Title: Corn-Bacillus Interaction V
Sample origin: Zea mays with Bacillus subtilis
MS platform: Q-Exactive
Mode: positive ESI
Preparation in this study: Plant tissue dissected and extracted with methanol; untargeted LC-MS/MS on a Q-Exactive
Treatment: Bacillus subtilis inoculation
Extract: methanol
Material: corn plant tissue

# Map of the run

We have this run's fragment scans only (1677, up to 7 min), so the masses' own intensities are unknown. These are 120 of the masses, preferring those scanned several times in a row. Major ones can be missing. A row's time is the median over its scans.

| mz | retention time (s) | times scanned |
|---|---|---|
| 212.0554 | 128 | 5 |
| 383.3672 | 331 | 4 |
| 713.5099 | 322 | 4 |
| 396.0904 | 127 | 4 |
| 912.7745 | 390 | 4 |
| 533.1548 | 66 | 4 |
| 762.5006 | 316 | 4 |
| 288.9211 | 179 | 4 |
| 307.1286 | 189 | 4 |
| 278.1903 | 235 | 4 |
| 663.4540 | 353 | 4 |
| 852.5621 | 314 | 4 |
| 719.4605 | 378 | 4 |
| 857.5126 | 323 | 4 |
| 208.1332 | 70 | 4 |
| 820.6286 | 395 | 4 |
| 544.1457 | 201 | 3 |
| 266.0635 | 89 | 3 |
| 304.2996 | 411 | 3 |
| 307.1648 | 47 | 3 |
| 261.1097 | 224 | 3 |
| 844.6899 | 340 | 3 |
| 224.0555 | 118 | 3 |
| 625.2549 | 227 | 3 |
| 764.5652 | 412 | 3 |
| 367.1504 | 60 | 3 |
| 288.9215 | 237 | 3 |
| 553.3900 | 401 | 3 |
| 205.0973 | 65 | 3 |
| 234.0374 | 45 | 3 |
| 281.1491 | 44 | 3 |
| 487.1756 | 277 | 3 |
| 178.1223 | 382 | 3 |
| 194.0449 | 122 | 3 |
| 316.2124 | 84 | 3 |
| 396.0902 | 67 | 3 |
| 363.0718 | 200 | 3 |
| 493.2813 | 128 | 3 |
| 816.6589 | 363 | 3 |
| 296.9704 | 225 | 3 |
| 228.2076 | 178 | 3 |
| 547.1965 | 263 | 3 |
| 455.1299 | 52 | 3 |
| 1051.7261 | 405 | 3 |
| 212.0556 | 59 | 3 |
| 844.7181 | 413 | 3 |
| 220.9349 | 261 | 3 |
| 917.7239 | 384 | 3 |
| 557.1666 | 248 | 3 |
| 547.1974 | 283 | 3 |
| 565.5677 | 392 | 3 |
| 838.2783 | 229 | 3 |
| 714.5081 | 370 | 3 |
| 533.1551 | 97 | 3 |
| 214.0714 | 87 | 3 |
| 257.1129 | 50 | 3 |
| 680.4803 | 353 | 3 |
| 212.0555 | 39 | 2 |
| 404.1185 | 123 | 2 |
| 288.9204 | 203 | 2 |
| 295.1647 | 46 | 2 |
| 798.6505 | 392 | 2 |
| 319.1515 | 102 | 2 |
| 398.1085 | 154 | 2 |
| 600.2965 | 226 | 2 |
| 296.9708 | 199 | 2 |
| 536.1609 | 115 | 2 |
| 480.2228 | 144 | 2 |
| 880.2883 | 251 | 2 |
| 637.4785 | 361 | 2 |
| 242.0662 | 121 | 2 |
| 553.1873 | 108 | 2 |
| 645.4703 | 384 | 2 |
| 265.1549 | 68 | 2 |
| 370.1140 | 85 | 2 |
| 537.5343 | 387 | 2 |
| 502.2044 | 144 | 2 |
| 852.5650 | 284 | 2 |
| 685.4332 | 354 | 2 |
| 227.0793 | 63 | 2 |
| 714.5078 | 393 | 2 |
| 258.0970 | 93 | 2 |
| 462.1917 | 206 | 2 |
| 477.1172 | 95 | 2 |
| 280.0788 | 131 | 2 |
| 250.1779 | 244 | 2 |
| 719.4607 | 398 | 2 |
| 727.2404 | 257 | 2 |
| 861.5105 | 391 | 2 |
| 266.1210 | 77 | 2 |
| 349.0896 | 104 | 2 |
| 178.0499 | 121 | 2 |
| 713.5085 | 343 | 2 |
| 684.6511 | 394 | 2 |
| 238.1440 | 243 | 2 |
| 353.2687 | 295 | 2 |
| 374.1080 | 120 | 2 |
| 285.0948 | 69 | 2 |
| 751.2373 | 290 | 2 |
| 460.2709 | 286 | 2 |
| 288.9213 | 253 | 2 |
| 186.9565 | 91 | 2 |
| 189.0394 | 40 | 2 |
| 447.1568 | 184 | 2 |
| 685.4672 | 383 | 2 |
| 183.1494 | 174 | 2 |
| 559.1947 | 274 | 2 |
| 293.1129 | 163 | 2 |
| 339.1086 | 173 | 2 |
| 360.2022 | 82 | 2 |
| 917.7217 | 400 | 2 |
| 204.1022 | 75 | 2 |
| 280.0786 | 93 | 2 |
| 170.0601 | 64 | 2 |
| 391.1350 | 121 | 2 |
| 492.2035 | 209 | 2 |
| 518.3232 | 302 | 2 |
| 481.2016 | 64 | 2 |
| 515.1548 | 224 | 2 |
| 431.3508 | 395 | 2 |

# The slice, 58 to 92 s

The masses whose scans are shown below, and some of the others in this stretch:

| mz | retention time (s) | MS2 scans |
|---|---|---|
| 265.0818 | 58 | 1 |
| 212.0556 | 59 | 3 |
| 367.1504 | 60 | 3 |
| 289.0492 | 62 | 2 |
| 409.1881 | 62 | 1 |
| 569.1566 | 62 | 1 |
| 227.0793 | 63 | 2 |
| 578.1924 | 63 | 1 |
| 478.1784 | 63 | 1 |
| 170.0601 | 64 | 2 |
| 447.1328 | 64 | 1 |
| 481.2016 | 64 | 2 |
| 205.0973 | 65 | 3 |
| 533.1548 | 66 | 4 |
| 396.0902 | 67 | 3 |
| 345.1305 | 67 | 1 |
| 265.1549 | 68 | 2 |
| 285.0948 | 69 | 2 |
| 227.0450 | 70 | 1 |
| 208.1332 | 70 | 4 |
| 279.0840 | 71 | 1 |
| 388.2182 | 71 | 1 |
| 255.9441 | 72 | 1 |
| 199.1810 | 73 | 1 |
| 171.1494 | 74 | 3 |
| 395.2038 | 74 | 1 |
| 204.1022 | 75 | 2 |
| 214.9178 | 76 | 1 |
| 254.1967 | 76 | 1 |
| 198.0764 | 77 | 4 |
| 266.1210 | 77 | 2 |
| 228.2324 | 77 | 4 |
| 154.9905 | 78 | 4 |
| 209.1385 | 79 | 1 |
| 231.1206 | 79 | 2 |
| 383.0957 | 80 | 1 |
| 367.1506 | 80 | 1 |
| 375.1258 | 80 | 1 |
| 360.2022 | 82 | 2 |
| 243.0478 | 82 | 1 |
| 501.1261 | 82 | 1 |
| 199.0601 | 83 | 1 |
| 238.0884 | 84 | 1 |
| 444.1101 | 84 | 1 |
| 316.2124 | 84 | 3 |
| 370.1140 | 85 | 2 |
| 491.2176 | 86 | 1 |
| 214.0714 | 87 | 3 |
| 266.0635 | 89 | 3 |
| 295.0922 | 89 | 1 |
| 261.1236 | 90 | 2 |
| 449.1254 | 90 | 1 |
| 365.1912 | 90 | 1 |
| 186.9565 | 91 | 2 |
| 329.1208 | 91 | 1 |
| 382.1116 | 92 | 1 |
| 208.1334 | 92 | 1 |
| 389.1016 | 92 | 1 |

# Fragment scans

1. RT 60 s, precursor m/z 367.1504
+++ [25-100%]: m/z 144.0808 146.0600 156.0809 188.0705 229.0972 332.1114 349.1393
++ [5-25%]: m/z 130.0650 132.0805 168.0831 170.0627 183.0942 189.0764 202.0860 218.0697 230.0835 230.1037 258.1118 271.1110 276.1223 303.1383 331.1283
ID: Level 3: C17H22N2O7 | [M+H]+ | 1-beta-D-Glucopyranosyl-L-tryptophan or isomer | NC(Cc1cn(C2OC(CO)C(O)C(O)C2O)c2ccccc12)C(=O)O.
Annotated peaks:
- 332.1114 = C17H18NO6+ (loss of H2O + NH3)
- 276.1223 = C15H18NO4+ (loss of C2H5NO3)
- 258.1118 = C15H16NO3+ (loss of C2H7NO4)
- 230.0835 = C16H10N2+•
- 229.0972 = C13H13N2O2+ (loss of C4H10O5)
- 202.0860 = C12H12NO2+ (loss of C5H11NO5)
- 188.0705 = C11H10NO2+ (loss of C6H13NO5)
- 156.0809 = C11H10N+
- 146.0600 = C9H8NO+
- 144.0808 = C10H10N+
- 132.0805 = C9H10N+
- 130.0650 = C9H8N+

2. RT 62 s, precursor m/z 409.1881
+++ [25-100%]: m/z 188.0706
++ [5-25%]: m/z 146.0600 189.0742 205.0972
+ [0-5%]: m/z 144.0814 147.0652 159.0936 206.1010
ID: Composition C22H25N4O4+; not identified further. Confidence 0.99. Class: Indoles and derivatives.
Annotated peaks:
- 205.0972 = C11H13N2O2+
- 188.0706 = C11H10NO2+
- 146.0600 = C9H8NO+

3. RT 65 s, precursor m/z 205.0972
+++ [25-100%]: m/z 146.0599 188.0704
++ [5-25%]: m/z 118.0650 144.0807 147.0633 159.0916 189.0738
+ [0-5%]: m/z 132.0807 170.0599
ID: C11H12N2O2, seen as [M+H]+. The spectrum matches Tryptophan, C(N)(Cc1c[nH]c2ccccc12)C(=O)O (MSI level 2). Alternative with the same formula: O=C(O)CNCc1c[nH]c2ccccc12.
Annotated peaks:
- 188.0704 = C11H10NO2+ (loss of NH3)
- 170.0599 = C11H8NO+ (loss of H2O + NH3)
- 159.0916 = C10H11N2+ (loss of CH2O2)
- 146.0599 = C9H8NO+ (loss of C2H5NO)
- 144.0807 = C10H10N+ (loss of CH3NO2)
- 132.0807 = C9H10N+ (loss of C2H3NO2)
- 118.0650 = C8H8N+ (loss of C3H5NO2)

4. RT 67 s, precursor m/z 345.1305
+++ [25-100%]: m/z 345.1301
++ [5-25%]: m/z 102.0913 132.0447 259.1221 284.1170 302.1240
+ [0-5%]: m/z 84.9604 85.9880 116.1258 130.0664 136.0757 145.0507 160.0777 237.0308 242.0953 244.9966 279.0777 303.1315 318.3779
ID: Mass differences fit HNCO to 302.1240. Formula: undetermined. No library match.

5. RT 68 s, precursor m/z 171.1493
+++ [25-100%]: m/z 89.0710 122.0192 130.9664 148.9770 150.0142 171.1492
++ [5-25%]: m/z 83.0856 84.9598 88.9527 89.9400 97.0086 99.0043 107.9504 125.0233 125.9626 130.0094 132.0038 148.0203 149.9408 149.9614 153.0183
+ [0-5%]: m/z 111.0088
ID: Tentative composition C9H19N2O+. This scan alone may not settle the call. Much of the strong signal is not assigned to this ion.

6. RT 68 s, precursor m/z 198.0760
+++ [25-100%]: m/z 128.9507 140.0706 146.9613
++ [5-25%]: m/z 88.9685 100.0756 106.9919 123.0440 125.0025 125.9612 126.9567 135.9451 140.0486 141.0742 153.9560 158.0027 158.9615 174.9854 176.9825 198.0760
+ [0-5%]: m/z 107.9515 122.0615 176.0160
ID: Tentative composition C9H12NO4+. This scan alone may not settle the call. Much of the strong signal is not assigned to this ion.

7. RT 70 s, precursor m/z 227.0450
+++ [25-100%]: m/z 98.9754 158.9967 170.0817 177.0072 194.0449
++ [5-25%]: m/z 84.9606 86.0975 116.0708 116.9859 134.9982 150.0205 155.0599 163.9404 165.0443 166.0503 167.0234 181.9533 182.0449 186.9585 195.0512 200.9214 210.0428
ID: Reads as calcium adduct ion (CaC6H11N4O3+). Confidence 0.56.

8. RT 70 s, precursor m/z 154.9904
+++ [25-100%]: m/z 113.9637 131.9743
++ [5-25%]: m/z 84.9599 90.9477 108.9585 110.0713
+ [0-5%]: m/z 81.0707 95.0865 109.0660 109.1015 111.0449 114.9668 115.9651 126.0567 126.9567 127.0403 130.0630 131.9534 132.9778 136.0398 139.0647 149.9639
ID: Likely inorganic or metal-containing ion. Confidence 0.80.

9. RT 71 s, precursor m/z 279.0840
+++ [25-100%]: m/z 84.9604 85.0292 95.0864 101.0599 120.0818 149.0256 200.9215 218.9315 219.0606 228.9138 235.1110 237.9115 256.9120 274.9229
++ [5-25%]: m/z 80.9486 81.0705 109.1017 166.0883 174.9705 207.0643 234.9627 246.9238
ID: By mass alone: 109.1017 C8H13+, 101.0599 C5H9O2+, 95.0864 C7H11+, 85.0292 C4H5O2+, 81.0705 C6H9+. Formula: undetermined. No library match.

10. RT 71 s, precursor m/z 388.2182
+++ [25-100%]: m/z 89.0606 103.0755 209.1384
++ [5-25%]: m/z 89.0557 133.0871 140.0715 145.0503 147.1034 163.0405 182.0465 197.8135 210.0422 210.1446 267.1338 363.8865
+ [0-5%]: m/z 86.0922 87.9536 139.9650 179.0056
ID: C15H34NO10+; most likely C15H30O10 as [M+NH4]+. No structure assigned. This scan alone may not settle the call. Confidence 0.91.
Structure candidates for C15H30O10 [M+NH4]+, most likely first:
- COCCOCCOCCOCCOC1OC(CO)C(O)C(O)C1O (in silico), p=20%
- other, p=80%
Annotated peaks:
- 209.1384 = C9H21O5+ (loss of C6H13NO5)
- 145.0503 = C6H9O4+
- 103.0755 = C5H11O2+
- 89.0606 = C4H9O2+

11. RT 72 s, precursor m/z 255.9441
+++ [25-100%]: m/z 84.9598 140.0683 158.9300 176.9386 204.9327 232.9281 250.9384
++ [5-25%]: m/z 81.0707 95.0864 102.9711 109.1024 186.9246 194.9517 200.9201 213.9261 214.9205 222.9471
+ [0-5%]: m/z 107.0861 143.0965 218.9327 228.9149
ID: Likely inorganic or metal-containing ion. Confidence 0.80.

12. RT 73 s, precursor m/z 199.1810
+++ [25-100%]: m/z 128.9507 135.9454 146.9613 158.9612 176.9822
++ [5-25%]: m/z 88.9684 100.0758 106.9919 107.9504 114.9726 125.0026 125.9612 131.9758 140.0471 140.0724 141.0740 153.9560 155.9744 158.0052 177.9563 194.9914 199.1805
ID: Tentative composition C11H23N2O+. The call may need more than this one scan. Much of the strong signal is not assigned to this ion.

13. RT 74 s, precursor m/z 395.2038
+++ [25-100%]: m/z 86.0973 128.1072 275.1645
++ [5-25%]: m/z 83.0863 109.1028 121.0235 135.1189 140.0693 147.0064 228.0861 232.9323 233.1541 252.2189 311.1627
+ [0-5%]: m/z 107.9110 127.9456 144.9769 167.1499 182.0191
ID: By mass alone: 128.1072 C7H14NO+, 83.0863 C6H11+. Formula: undetermined. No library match.

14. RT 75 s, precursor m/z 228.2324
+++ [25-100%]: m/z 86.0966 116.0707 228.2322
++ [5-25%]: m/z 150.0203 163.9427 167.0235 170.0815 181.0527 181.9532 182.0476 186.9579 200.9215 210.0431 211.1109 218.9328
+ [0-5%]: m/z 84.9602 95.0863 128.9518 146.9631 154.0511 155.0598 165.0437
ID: Tentative composition C14H30NO+. This scan alone may not settle the call.

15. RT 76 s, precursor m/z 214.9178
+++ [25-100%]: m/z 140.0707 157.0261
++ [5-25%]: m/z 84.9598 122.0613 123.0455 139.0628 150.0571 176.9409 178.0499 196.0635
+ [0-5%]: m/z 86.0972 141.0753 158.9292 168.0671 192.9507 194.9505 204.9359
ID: Likely inorganic or metal-containing ion. This scan alone may not settle the call. Confidence 0.78.

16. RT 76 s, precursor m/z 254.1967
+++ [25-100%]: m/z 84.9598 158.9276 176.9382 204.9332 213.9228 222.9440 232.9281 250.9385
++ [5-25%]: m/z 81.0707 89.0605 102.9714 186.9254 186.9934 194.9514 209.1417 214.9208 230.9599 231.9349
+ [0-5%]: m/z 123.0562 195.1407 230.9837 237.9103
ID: Tentative composition C11H28NO5+. This scan alone may not settle the call. Much of the strong signal is not assigned to this ion.

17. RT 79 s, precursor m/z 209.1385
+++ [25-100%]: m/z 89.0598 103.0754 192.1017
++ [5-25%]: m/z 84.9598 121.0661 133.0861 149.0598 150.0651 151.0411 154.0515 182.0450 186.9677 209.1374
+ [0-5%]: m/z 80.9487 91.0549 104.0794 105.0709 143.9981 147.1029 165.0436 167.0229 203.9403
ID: Tentatively COCCOCCOCCOCCO (C9H20O5, [M+H]+). Confidence 0.67.
Structure candidates for C9H20O5 [M+H]+, most likely first:
- COCCOCCOCCOCCO, p=67%
- other, p=33%
Annotated peaks:
- 209.1374 = C9H21O5+ (precursor)
- 133.0861 = C6H13O3+ (loss of C3H8O2)
- 103.0754 = C5H11O2+ (loss of C4H10O3)
- 89.0598 = C4H9O2+ (loss of C5H12O3)

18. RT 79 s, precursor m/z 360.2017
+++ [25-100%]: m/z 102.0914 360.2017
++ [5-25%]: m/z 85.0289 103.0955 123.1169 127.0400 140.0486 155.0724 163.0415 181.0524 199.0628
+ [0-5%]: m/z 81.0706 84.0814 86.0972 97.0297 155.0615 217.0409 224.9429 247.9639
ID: Tentative composition C17H30NO7+. This scan alone may not settle the call. Confidence 0.79.
Annotated peaks:
- 360.2017 = C17H30NO7+ (precursor)
- 181.0524 = C12H7NO+•
- 155.0724 = C11H9N+•
- 140.0486 = C10H6N+
- 127.0400 = C6H7O3+
- 123.1169 = C9H15+
- 102.0914 = C5H12NO+
- 85.0289 = C4H5O2+
- 84.0814 = C5H10N+
- 81.0706 = C6H9+

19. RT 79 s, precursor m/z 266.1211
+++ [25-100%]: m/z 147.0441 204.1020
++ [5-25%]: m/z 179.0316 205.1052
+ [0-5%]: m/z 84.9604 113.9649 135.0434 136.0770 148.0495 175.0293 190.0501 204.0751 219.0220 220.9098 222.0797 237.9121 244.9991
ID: Candidate ion formulas, none certain: C14H20NO2S+, score 0.67. Top candidate: [M+H]+ of C14H19NO2S. Under C14H20NO2S+: fragments: 204.1020 C12H14NO2+, 147.0441 C9H7O2+, 135.0434 C8H7O2+. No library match.

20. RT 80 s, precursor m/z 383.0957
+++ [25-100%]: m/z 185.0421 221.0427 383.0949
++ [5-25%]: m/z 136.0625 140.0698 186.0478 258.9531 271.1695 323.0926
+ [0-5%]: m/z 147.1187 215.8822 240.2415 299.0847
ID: C15H20NaO10+; most likely C15H20O10 as [M+Na]+. No structure assigned. Confidence 0.81.
Structure candidates for C15H20O10 [M+Na]+, most likely first:
- Benzoic acid + 1O, 2MeO, O-Hex, COc1cc(C(=O)OC2OC(CO)C(O)C(O)C2O)cc(OC)c1O, p=7%
- Glucosyringic acid, COc1cc(C(=O)O)cc(OC)c1OC1OC(CO)C(O)C(O)C1O, p=5%
- other, p=88%
Annotated peaks:
- 383.0949 = C15H20NaO10+ (precursor)
- 221.0427 = C9H10NaO5+ (loss of C6H10O5)
- 185.0421 = C6H10NaO5+ (loss of C9H10O5)

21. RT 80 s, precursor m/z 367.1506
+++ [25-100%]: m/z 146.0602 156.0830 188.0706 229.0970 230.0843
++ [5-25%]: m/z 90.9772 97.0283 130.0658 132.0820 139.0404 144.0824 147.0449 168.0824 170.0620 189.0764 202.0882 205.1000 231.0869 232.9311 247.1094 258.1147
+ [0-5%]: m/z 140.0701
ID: Tentatively Tryptophan 2-C-mannoside, NC(Cc1c(C2OC(CO)C(O)C(O)C2O)[nH]c2ccccc12)C(=O)O (C17H22N2O7, [M+H]+). Confidence 0.51.
Structure candidates for C17H22N2O7 [M+H]+, most likely first:
- Tryptophan 2-C-mannoside, NC(Cc1c(C2OC(CO)C(O)C(O)C2O)[nH]c2ccccc12)C(=O)O, p=51%
- 1-beta-D-Glucopyranosyl-L-tryptophan, NC(Cc1cn(C2OC(CO)C(O)C(O)C2O)c2ccccc12)C(=O)O, p=17%
- other, p=32%
Annotated peaks:
- 230.0843 = C16H10N2+•
- 229.0970 = C13H13N2O2+ (loss of C4H10O5)
- 188.0706 = C11H10NO2+ (loss of C6H13NO5)
- 147.0449 = C9H7O2+
- 146.0602 = C9H8NO+
- 140.0701 = C7H10NO2+
- 130.0658 = C9H8N+
- 97.0283 = C5H5O2+

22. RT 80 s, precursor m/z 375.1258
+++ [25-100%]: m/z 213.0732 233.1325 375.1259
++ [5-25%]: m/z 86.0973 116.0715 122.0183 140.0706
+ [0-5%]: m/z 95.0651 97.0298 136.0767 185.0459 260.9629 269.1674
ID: C14H24NaO10+; most likely C14H24O10 as [M+Na]+. No structure assigned. This scan alone may not settle the call. Confidence 0.90.
Annotated peaks:
- 375.1259 = C14H24NaO10+ (precursor)
- 213.0732 = C8H14NaO5+ (loss of C6H10O5)

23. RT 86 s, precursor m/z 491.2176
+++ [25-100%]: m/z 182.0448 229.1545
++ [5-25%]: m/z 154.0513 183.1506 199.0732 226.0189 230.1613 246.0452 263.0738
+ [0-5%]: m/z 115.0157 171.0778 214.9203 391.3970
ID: C20H35N4O8S+; most likely C20H34N4O8S as [M+H]+. No structure assigned. Confidence 0.95.
Annotated peaks:
- 263.0738 = C14H15O3S+
- 229.1545 = C11H21N2O3+
- 182.0448 = C8H8NO4+

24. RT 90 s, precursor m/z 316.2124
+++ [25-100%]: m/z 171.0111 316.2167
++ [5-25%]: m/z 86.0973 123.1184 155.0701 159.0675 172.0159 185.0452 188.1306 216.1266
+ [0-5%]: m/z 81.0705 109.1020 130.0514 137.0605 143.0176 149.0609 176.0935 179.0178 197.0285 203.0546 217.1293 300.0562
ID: Tentative composition C16H30NO5+. This scan alone may not settle the call. Much of the strong signal is not assigned to this ion.

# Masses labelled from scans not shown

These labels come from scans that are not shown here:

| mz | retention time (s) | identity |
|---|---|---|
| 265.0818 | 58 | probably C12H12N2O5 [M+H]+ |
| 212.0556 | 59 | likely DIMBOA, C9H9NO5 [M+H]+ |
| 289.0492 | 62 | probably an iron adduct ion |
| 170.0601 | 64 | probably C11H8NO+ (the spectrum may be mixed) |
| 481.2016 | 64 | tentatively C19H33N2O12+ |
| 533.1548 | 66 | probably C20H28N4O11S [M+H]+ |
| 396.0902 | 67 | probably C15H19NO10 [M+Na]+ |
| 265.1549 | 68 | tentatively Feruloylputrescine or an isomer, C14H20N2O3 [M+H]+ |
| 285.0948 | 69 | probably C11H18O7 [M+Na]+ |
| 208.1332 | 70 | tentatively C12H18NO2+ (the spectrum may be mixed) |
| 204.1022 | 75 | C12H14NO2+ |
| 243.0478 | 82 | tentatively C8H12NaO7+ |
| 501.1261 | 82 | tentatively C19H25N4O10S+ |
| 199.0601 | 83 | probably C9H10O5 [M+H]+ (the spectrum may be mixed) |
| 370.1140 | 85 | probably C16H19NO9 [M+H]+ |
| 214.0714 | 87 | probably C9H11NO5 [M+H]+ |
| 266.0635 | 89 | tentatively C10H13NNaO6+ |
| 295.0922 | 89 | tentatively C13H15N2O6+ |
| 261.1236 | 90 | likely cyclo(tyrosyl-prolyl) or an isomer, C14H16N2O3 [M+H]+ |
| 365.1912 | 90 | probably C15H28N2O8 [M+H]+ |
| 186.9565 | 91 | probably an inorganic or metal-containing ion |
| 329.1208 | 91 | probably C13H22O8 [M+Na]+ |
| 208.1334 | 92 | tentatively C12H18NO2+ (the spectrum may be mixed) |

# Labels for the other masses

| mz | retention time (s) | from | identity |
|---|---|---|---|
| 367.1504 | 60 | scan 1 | tentatively 1-beta-D-Glucopyranosyl-L-tryptophan or an isomer, C17H22N2O7 [M+H]+ |
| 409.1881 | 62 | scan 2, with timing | probably [2M+H]+ of the molecule that gives 205.0973 (putatively Tryptophan or an isomer) |
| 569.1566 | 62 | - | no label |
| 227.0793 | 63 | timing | probably [M+Na]+ of the molecule that gives 205.0973 (putatively Tryptophan or an isomer) |
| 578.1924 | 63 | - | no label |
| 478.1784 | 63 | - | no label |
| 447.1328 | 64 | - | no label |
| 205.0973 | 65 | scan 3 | putatively Tryptophan or an isomer, C11H12N2O2 [M+H]+ |
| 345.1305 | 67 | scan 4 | no label |
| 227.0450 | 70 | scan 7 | probably a calcium adduct ion |
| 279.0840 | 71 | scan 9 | no label |
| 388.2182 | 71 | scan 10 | probably C15H30O10 [M+NH4]+ |
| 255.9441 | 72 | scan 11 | probably an inorganic or metal-containing ion |
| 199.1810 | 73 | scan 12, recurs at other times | tentatively C11H23N2O+ (the spectrum may be mixed) (perhaps background, or a peak's tail) |
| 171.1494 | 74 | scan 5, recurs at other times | tentatively C9H19N2O+ (the spectrum may be mixed) (perhaps background, or a peak's tail) |
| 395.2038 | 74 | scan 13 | no label |
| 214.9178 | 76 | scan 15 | probably an inorganic or metal-containing ion |
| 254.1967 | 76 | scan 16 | tentatively C11H28NO5+ (the spectrum may be mixed) |
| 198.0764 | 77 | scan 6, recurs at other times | tentatively C9H12NO4+ (the spectrum may be mixed) (perhaps background, or a peak's tail) |
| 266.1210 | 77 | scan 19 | no label |
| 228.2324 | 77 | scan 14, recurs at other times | tentatively C14H30NO+ (perhaps background, or a peak's tail) |
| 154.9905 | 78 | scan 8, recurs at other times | probably an inorganic or metal-containing ion (perhaps background, or a peak's tail) |
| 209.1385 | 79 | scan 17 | tentatively COCCOCCOCCOCCO, C9H20O5 [M+H]+, usually a lab contaminant |
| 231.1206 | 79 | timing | probably [M+Na]+ of the molecule that gives 209.1385 (tentatively COCCOCCOCCOCCO), usually a lab contaminant |
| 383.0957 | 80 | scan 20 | probably C15H20O10 [M+Na]+ |
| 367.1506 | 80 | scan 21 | tentatively Tryptophan 2-C-mannoside, C17H22N2O7 [M+H]+ |
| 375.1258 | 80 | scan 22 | probably C14H24O10 [M+Na]+ |
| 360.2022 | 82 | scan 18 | tentatively C17H30NO7+ |
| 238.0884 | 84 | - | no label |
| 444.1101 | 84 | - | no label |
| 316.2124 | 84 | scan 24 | tentatively C16H30NO5+ (the spectrum may be mixed) |
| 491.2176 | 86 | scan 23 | probably C20H34N4O8S [M+H]+ |
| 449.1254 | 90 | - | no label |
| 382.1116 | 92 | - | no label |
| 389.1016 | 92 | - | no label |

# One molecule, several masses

- At 65 s, 3 masses probably come from one molecule, putatively Tryptophan or an isomer (C11H12N2O2): 205.0973 [M+H]+, 227.0793 [M+Na]+ and 409.1881 [2M+H]+.
- At 79 s, 2 masses probably come from one molecule, tentatively COCCOCCOCCOCCO (C9H20O5), usually a lab contaminant: 209.1385 [M+H]+ and 231.1206 [M+Na]+.